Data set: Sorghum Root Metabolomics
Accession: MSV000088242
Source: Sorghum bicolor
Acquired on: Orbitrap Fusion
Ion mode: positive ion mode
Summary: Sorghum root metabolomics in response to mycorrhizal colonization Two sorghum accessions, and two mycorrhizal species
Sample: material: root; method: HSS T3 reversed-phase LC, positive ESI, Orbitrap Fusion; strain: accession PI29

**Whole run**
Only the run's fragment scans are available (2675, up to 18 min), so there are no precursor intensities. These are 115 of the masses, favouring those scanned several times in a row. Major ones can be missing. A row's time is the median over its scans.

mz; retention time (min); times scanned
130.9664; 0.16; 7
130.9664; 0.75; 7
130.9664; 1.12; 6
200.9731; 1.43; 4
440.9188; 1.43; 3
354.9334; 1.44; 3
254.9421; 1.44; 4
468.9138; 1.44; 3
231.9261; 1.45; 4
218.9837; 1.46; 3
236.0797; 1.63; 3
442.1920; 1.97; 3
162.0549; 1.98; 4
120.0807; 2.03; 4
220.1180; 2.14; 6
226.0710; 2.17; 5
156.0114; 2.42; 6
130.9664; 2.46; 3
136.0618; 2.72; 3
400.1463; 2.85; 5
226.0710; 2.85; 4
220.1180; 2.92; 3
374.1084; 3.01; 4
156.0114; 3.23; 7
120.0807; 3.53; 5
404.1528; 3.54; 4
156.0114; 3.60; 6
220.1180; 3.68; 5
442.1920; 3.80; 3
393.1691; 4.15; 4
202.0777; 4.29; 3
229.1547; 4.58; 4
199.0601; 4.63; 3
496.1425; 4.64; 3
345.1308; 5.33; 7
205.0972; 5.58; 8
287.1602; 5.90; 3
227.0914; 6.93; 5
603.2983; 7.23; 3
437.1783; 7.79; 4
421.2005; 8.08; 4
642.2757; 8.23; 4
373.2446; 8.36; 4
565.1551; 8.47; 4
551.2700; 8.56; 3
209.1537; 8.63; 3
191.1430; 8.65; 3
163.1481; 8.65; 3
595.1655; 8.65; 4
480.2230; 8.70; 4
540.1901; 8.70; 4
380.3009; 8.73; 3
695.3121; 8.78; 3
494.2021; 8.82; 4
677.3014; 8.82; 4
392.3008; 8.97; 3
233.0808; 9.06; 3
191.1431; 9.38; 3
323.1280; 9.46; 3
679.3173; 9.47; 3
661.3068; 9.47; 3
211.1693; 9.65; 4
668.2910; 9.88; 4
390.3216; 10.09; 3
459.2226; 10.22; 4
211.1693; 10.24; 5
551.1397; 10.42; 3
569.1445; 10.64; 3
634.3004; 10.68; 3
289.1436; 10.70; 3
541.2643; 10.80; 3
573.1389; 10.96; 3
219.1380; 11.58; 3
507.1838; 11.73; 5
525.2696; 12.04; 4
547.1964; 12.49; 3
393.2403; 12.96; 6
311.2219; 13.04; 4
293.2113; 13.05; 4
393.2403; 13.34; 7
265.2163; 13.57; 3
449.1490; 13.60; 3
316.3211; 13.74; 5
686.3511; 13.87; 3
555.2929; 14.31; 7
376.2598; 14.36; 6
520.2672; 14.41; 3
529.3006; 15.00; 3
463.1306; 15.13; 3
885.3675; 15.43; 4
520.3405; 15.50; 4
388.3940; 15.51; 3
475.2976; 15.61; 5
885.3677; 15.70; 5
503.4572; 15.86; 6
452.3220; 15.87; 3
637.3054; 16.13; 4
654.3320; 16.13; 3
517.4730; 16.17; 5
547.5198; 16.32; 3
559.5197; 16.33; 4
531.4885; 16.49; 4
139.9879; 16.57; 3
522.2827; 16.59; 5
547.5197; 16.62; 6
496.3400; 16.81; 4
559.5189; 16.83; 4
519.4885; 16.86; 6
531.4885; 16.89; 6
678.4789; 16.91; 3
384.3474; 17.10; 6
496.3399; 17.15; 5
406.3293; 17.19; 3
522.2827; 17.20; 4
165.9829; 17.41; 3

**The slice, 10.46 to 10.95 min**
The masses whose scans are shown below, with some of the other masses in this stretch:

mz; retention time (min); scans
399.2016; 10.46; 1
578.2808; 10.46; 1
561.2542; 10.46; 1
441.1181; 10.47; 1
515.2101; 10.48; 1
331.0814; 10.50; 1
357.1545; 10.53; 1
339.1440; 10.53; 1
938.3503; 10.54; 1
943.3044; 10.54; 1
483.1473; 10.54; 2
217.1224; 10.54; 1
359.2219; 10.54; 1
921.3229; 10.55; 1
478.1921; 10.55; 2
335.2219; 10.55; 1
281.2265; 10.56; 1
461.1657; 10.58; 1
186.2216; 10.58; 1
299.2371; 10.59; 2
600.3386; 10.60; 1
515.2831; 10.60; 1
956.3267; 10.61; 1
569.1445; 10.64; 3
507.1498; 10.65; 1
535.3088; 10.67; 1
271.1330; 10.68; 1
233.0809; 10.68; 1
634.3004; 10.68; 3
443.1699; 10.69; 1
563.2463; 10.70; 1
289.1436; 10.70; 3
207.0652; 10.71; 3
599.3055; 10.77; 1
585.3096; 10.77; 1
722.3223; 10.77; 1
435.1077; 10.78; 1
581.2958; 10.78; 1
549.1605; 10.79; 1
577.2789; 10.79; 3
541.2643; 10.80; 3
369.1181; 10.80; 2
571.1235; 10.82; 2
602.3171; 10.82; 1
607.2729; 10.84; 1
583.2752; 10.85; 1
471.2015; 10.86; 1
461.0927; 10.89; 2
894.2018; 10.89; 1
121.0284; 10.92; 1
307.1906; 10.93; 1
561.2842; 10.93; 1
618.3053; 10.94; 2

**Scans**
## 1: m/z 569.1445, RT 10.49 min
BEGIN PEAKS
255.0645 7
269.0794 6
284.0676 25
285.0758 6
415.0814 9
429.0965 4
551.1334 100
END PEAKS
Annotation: C32H25O10+; most likely C32H24O10 as [M+H]+. No structure assigned. Estimated probability 0.89.
Annotated peaks: 255.0645: C15H11O4+; 269.0794: C16H13O4+; 284.0676: C16H12O5+•; 429.0965: C25H17O7+; 551.1334: C32H23O9+ (H2O lost)

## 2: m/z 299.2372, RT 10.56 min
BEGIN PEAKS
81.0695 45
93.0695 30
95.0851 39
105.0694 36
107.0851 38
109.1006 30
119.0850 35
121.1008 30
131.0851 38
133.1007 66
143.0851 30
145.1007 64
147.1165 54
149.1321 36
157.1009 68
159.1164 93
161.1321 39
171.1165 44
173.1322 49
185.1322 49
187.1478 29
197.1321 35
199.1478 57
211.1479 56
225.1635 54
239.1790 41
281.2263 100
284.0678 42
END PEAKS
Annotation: Composition C21H31O+; not identified further. Estimated probability 1.00. Class: Steroids and steroid derivatives.
Annotated peaks: 81.0695: C6H9+; 93.0695: C7H9+; 95.0851: C7H11+; 105.0694: C8H9+; 107.0851: C8H11+; 109.1006: C8H13+; 119.0850: C9H11+; 121.1008: C9H13+; 131.0851: C10H11+; 133.1007: C10H13+; 143.0851: C11H11+; 145.1007: C11H13+; 147.1165: C11H15+; 149.1321: C11H17+; 157.1009: C12H13+; 159.1164: C12H15+; 161.1321: C12H17+; 171.1165: C13H15+; 173.1322: C13H17+; 185.1322: C14H17+; 187.1478: C14H19+; 197.1321: C15H17+; 199.1478: C15H19+; 211.1479: C16H19+ (C5H12O lost); 225.1635: C17H21+ (C4H10O lost); 239.1790: C18H23+ (C3H8O lost); 281.2263: C21H29+ (H2O lost)

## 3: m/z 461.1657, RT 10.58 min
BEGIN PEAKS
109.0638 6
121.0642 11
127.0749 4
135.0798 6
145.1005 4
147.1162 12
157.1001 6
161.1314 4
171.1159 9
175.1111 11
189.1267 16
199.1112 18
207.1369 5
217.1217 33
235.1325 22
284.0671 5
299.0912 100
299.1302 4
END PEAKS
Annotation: Best ion formula, uncertain: C20H29O12+. Another ion of the same compound would help confirm this. Estimated probability 0.72.
Annotated peaks: 109.0638: C7H9O+; 121.0642: C8H9O+; 127.0749: C7H11O2+; 135.0798: C9H11O+; 145.1005: C11H13+; 147.1162: C11H15+; 157.1001: C12H13+; 161.1314: C12H17+; 171.1159: C13H15+; 175.1111: C12H15O+; 189.1267: C13H17O+; 199.1112: C14H15O+; 207.1369: C13H19O2+; 217.1217: C14H17O2+; 235.1325: C14H19O3+; 299.0912: C17H15O5+

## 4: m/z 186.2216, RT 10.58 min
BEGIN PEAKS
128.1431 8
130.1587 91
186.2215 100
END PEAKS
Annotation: Composition C12H28N+; not identified further. Estimated probability 1.00.
Annotated peaks: 128.1431: C8H18N+ (C4H10 lost); 130.1587: C8H20N+ (C4H8 lost); 186.2215: C12H28N+ (precursor)

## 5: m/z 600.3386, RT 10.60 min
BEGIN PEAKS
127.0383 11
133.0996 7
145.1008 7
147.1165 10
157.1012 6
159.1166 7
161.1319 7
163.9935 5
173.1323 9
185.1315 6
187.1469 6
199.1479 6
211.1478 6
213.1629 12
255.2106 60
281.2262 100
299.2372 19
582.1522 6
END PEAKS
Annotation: C30H50NO11+; most likely C30H46O11 as [M+NH4]+. No structure assigned. Estimated probability 0.92. Class: Steroids and steroid derivatives.
Annotated peaks: 127.0383: C6H7O3+; 145.1008: C11H13+; 147.1165: C11H15+; 157.1012: C12H13+; 159.1166: C12H15+; 161.1319: C12H17+; 173.1323: C13H17+; 185.1315: C14H17+; 187.1469: C14H19+; 199.1479: C15H19+; 211.1478: C16H19+; 213.1629: C16H21+; 255.2106: C19H27+; 281.2262: C21H29+

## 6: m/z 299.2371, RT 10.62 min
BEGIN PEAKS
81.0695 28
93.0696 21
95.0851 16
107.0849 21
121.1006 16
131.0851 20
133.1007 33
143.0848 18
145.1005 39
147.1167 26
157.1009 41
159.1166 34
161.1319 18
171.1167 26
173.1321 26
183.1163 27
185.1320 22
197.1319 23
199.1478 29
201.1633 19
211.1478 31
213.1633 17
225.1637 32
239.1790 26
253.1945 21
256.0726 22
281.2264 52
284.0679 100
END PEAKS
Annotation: Composition C21H31O+; not identified further. Estimated probability 1.00.
Annotated peaks: 81.0695: C6H9+; 93.0696: C7H9+; 95.0851: C7H11+; 107.0849: C8H11+; 121.1006: C9H13+; 131.0851: C10H11+; 133.1007: C10H13+; 143.0848: C11H11+; 145.1005: C11H13+; 147.1167: C11H15+; 157.1009: C12H13+; 159.1166: C12H15+; 161.1319: C12H17+; 171.1167: C13H15+; 173.1321: C13H17+; 183.1163: C14H15+; 185.1320: C14H17+; 197.1319: C15H17+; 199.1478: C15H19+; 201.1633: C15H21+ (C6H10O lost); 211.1478: C16H19+ (C5H12O lost); 213.1633: C16H21+ (C5H10O lost); 225.1637: C17H21+ (C4H10O lost); 239.1790: C18H23+ (C3H8O lost); 253.1945: C19H25+ (C2H6O lost)

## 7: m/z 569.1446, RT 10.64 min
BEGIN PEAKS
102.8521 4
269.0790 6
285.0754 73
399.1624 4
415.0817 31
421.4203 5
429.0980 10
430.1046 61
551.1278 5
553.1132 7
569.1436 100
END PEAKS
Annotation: Best ion formula, uncertain: C32H25O10+.

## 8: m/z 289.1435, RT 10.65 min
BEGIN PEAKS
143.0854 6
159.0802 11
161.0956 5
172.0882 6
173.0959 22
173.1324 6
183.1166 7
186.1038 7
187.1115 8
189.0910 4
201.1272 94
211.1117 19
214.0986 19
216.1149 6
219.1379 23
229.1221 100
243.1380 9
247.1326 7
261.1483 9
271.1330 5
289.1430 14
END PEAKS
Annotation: Composition C17H21O4+; not identified further. Estimated probability 1.00.
Annotated peaks: 143.0854: C11H11+; 159.0802: C11H11O+; 161.0956: C11H13O+; 173.0959: C12H13O+; 173.1324: C13H17+; 183.1166: C14H15+; 187.1115: C13H15O+; 189.0910: C12H13O2+; 201.1272: C14H17O+ (C3H4O3 lost); 211.1117: C15H15O+ (C2H6O3 lost); 214.0986: C14H14O2+•; 219.1379: C14H19O2+ (C3H2O2 lost); 229.1221: C15H17O2+ (C2H4O2 lost); 243.1380: C16H19O2+ (CH2O2 lost); 247.1326: C15H19O3+ (C2H2O lost); 261.1483: C16H21O3+ (CO lost); 289.1430: C17H21O4+ (precursor)

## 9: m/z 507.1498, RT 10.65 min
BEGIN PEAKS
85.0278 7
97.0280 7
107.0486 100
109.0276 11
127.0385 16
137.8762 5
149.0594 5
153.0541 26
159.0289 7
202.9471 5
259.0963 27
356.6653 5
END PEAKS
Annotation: Composition C24H27O12+; not identified further. Estimated probability 1.00.
Annotated peaks: 85.0278: C4H5O2+; 97.0280: C5H5O2+; 107.0486: C7H7O+; 109.0276: C6H5O2+; 127.0385: C6H7O3+; 149.0594: C9H9O2+; 153.0541: C8H9O3+; 159.0289: C6H7O5+; 259.0963: C15H15O4+

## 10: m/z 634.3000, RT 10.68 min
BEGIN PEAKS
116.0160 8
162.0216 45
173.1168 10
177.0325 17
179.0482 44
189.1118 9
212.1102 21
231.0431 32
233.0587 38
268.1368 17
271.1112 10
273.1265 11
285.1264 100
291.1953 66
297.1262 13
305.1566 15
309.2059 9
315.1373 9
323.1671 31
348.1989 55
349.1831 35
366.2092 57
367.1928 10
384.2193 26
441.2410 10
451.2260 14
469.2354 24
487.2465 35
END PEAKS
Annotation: Best ion formula, uncertain: C28H48N3O11S+. Estimated probability 0.73.
Annotated peaks: 116.0160: C4H6NOS+; 162.0216: C5H8NO3S+; 173.1168: C9H17O3+; 189.1118: C9H17O4+; 212.1102: C11H18NOS+; 271.1112: C20H15O+; 291.1953: C18H27O3+; 305.1566: C18H25O2S+; 309.2059: C18H29O4+; 315.1373: C22H19O2+; 323.1671: C18H27O3S+; 348.1989: C20H30NO2S+; 366.2092: C20H32NO3S+; 367.1928: C20H31O4S+; 384.2193: C20H34NO4S+; 441.2410: C22H37N2O5S+; 451.2260: C19H35N2O10+; 469.2354: C23H37N2O6S+; 487.2465: C23H39N2O7S+

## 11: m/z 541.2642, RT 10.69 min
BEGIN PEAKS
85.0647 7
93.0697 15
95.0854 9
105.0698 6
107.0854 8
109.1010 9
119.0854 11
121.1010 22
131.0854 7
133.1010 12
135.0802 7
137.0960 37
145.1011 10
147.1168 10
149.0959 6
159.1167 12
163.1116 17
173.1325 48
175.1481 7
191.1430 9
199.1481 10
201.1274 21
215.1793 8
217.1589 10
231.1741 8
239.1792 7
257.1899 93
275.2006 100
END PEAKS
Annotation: Composition C27H41O11+; not identified further. Estimated probability 0.97.
Annotated peaks: 85.0647: C5H9O+; 93.0697: C7H9+; 95.0854: C7H11+; 105.0698: C8H9+; 107.0854: C8H11+; 109.1010: C8H13+; 119.0854: C9H11+; 121.1010: C9H13+; 131.0854: C10H11+; 133.1010: C10H13+; 135.0802: C9H11O+; 137.0960: C9H13O+; 145.1011: C11H13+; 147.1168: C11H15+; 149.0959: C10H13O+; 159.1167: C12H15+; 163.1116: C11H15O+; 173.1325: C13H17+; 175.1481: C13H19+; 191.1430: C13H19O+; 199.1481: C15H19+; 201.1274: C14H17O+; 215.1793: C16H23+; 217.1589: C15H21O+; 231.1741: C16H23O+; 239.1792: C18H23+; 257.1899: C18H25O+; 275.2006: C18H27O2+

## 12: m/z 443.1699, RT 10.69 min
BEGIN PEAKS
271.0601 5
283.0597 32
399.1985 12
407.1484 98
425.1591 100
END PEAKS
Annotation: C24H27O8+; most likely C24H26O8 as [M+H]+. No structure assigned. Estimated probability 0.71.
Annotated peaks: 271.0601: C15H11O5+; 283.0597: C16H11O5+; 407.1484: C24H23O6+ (2 H2O lost); 425.1591: C24H25O7+ (H2O lost)

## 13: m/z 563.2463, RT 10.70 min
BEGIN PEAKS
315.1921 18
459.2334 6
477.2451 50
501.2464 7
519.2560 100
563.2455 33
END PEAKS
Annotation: C27H40NaO11+; most likely C27H40O11 as [M+Na]+. No structure assigned. Estimated probability 0.93.
Annotated peaks: 315.1921: C18H28NaO3+; 459.2334: C24H36NaO7+; 477.2451: C24H38NaO8+ (C3H2O3 lost); 519.2560: C26H40NaO9+ (CO2 lost); 563.2455: C27H40NaO11+ (precursor)

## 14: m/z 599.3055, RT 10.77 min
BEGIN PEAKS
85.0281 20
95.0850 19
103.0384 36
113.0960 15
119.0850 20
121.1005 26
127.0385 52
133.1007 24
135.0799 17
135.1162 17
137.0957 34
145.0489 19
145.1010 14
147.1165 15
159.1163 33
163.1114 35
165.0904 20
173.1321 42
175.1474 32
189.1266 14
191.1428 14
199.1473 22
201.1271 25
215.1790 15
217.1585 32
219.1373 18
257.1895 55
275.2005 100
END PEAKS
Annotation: Composition C30H47O12+; not identified further. Estimated probability 0.99.
Annotated peaks: 85.0281: C4H5O2+; 95.0850: C7H11+; 103.0384: C4H7O3+; 113.0960: C7H13O+; 119.0850: C9H11+; 121.1005: C9H13+; 127.0385: C6H7O3+; 133.1007: C10H13+; 135.0799: C9H11O+; 135.1162: C10H15+; 137.0957: C9H13O+; 145.0489: C6H9O4+; 145.1010: C11H13+; 147.1165: C11H15+; 159.1163: C12H15+; 163.1114: C11H15O+; 165.0904: C10H13O2+; 173.1321: C13H17+; 175.1474: C13H19+; 189.1266: C13H17O+; 191.1428: C13H19O+; 199.1473: C15H19+; 201.1271: C14H17O+; 215.1790: C16H23+; 217.1585: C15H21O+; 219.1373: C14H19O2+; 257.1895: C18H25O+; 275.2005: C18H27O2+

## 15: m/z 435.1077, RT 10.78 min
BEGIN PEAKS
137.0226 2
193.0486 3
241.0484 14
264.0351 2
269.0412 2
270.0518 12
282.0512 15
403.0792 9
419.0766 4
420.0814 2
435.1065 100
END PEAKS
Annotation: Formula only (level 4): C24H18O8, [M+H]+.
Annotated peaks: 137.0226: C7H5O3+; 193.0486: C10H9O4+; 241.0484: C14H9O4+; 270.0518: C15H10O5+•; 282.0512: C16H10O5+•; 403.0792: C23H15O7+ (CH4O lost); 420.0814: C23H16O8+•; 435.1065: C24H19O8+ (precursor)

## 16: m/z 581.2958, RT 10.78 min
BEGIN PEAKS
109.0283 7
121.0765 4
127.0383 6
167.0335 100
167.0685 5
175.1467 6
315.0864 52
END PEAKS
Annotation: Composition C30H45O11+; not identified further. Another ion of the same compound would help confirm this. Estimated probability 0.93.
Annotated peaks: 109.0283: C6H5O2+; 127.0383: C6H7O3+; 167.0335: C8H7O4+; 175.1467: C13H19+

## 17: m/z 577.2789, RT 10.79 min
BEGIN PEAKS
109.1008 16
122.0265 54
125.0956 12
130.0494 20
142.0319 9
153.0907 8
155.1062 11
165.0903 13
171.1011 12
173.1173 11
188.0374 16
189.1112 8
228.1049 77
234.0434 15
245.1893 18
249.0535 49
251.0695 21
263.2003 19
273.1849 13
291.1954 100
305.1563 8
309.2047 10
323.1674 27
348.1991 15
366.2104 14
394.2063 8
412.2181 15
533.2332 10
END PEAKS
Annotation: Fragments with one fitting formula: 171.1011 C9H15O3+, 155.1062 C9H15O2+, 153.0907 C9H13O2+, 130.0494 C5H8NO3+, 125.0956 C8H13O+, 109.1008 C8H13+.

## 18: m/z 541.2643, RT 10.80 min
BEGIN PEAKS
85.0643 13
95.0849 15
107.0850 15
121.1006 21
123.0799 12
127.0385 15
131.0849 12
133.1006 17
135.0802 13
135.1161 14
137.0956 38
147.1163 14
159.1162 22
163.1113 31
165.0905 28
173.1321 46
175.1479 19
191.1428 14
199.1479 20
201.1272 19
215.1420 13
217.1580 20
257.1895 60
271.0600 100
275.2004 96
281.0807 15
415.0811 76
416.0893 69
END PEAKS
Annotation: C27H41O11+; most likely C27H40O11 as [M+H]+. No structure assigned. Estimated probability 0.82.
Annotated peaks: 85.0643: C5H9O+; 95.0849: C7H11+; 107.0850: C8H11+; 121.1006: C9H13+; 123.0799: C8H11O+; 127.0385: C6H7O3+; 131.0849: C10H11+; 133.1006: C10H13+; 135.0802: C9H11O+; 135.1161: C10H15+; 137.0956: C9H13O+; 147.1163: C11H15+; 159.1162: C12H15+; 163.1113: C11H15O+; 165.0905: C10H13O2+; 173.1321: C13H17+; 175.1479: C13H19+; 191.1428: C13H19O+; 199.1479: C15H19+; 201.1272: C14H17O+; 215.1420: C15H19O+; 217.1580: C15H21O+; 257.1895: C18H25O+; 271.0600: C15H11O5+; 275.2004: C18H27O2+; 281.0807: C17H13O4+

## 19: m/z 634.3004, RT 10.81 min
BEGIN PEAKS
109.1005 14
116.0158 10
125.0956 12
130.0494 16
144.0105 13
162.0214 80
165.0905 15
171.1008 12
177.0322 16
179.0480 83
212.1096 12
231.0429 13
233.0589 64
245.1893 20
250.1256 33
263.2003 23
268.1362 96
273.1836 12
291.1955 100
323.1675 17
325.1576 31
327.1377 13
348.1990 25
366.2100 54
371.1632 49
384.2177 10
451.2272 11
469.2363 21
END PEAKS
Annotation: C28H48N3O11S+; most likely C28H47N3O11S as [M+H]+. No structure assigned. Estimated probability 0.83. Class: Carboxylic acids and derivatives.
Annotated peaks: 109.1005: C8H13+; 116.0158: C4H6NOS+; 125.0956: C8H13O+; 130.0494: C5H8NO3+; 144.0105: C5H6NO2S+; 162.0214: C5H8NO3S+; 165.0905: C10H13O2+; 171.1008: C9H15O3+; 212.1096: C11H18NOS+; 245.1893: C17H25O+; 250.1256: C14H20NOS+; 263.2003: C17H27O2+; 268.1362: C14H22NO2S+; 273.1836: C18H25O2+; 348.1990: C20H30NO2S+; 366.2100: C16H32NO8+; 371.1632: C17H27N2O5S+; 451.2272: C19H35N2O10+

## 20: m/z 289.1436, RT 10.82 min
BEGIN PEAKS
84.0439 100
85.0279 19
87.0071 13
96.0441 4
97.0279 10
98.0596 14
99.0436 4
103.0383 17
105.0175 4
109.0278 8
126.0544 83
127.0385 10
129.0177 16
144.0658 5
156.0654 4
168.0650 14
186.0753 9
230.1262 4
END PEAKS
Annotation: Composition C17H21O4+; not identified further. A better scan would help confirm this. Much of the strong signal is not assigned to this ion.

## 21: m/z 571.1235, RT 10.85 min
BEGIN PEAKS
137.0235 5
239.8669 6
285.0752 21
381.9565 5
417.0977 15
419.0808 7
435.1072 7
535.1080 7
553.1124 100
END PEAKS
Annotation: C31H23O11+; most likely C31H22O11 as [M+H]+. No structure assigned. Estimated probability 0.84.
Annotated peaks: 137.0235: C7H5O3+; 285.0752: C16H13O5+; 435.1072: C24H19O8+; 553.1124: C31H21O10+ (H2O lost)

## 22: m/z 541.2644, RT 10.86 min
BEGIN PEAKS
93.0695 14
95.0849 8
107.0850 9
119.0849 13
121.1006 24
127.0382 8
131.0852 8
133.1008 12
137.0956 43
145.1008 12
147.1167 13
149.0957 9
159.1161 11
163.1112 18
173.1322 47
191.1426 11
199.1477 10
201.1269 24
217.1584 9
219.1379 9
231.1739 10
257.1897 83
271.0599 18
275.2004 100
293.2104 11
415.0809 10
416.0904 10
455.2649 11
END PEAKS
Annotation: C27H41O11+; most likely C27H40O11 as [M+H]+. No structure assigned. Estimated probability 0.84.
Annotated peaks: 93.0695: C7H9+; 95.0849: C7H11+; 107.0850: C8H11+; 119.0849: C9H11+; 121.1006: C9H13+; 127.0382: C6H7O3+; 131.0852: C10H11+; 133.1008: C10H13+; 137.0956: C9H13O+; 145.1008: C11H13+; 147.1167: C11H15+; 149.0957: C10H13O+; 159.1161: C12H15+; 163.1112: C11H15O+; 173.1322: C13H17+; 191.1426: C13H19O+; 199.1477: C15H19+; 201.1269: C14H17O+; 217.1584: C15H21O+; 219.1379: C14H19O2+; 231.1739: C16H23O+; 257.1897: C18H25O+; 271.0599: C15H11O5+; 275.2004: C18H27O2+; 293.2104: C18H29O3+

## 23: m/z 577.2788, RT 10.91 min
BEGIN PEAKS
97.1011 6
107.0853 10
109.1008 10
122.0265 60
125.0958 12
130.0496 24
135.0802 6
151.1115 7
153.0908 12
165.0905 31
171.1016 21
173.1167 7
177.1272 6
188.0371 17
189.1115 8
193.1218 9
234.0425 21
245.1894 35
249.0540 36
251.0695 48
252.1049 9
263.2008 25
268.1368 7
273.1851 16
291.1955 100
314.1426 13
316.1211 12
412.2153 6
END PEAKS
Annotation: Fragments with one fitting formula: 173.1167 C9H17O3+, 165.0905 C10H13O2+, 153.0908 C9H13O2+, 151.1115 C10H15O+, 135.0802 C9H11O+, 130.0496 C5H8NO3+, 125.0958 C8H13O+, 109.1008 C8H13+, 107.0853 C8H11+, 97.1011 C7H13+.

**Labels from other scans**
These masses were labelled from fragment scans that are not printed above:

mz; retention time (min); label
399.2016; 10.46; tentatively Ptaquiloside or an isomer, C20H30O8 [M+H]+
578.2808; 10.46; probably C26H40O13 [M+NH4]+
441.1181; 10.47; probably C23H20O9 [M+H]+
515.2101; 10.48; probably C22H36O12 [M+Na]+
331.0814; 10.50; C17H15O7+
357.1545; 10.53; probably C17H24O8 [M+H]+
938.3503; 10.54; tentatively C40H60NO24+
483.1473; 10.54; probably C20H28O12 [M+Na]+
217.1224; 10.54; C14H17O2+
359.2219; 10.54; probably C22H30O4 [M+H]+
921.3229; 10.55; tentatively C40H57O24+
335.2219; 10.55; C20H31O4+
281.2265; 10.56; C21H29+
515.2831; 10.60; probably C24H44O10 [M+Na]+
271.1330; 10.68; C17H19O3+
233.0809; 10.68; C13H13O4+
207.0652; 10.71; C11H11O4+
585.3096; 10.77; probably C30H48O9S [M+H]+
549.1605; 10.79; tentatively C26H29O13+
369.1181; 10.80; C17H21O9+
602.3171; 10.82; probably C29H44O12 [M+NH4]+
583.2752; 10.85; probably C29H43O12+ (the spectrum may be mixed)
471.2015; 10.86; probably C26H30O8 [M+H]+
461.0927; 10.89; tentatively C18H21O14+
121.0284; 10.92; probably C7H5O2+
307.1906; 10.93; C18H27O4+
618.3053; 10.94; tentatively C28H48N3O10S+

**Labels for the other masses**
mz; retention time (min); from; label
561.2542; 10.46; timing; probably [M+H]+ of the molecule that gives 578.2808 (C26H40O13)
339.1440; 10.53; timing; probably [M+H-H2O]+ of the molecule that gives 357.1545 (C17H24O8)
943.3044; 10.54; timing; probably [2M+Na]+ of the molecule that gives 483.1473 (C20H28O12)
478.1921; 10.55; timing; probably [M+NH4]+ of the molecule that gives 483.1473 (C20H28O12)
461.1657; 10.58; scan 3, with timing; probably [M+H]+ of the molecule that gives 483.1473 (C20H28O12)
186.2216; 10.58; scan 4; C12H28N+
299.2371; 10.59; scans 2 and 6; C21H31O+
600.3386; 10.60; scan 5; probably C30H46O11 [M+NH4]+
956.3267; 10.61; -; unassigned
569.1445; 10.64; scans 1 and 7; probably C32H24O10 [M+H]+
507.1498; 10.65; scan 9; C24H27O12+
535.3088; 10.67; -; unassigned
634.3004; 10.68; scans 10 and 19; probably C28H47N3O11S [M+H]+
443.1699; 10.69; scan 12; probably C24H26O8 [M+H]+
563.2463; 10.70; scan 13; probably C27H40O11 [M+Na]+
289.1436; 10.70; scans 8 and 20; C17H21O4+
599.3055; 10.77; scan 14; C30H47O12+
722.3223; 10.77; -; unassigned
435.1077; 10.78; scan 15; probably C24H18O8 [M+H]+
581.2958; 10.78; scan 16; probably C30H45O11+
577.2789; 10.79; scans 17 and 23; unassigned
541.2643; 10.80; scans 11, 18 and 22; probably C27H40O11 [M+H]+
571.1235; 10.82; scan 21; probably C31H22O11 [M+H]+
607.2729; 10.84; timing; probably [M+Na]+ of the molecule that gives 602.3171 (C29H44O12)
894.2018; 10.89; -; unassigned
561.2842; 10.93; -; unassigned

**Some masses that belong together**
- At 10.46 min, 2 masses probably come from one molecule, C26H40O13: 578.2808 [M+NH4]+ and 561.2542 [M+H]+.
- At 10.53 min, 2 masses probably come from one molecule, C17H24O8: 357.1545 [M+H]+ and 339.1440 [M+H-H2O]+.
- At 10.54 min, 4 masses probably come from one molecule, C20H28O12: 483.1473 [M+Na]+, 461.1657 [M+H]+, 478.1921 [M+NH4]+ and 943.3044 [2M+Na]+.
- At 10.82 min, 2 masses probably come from one molecule, C29H44O12: 602.3171 [M+NH4]+ and 607.2729 [M+Na]+.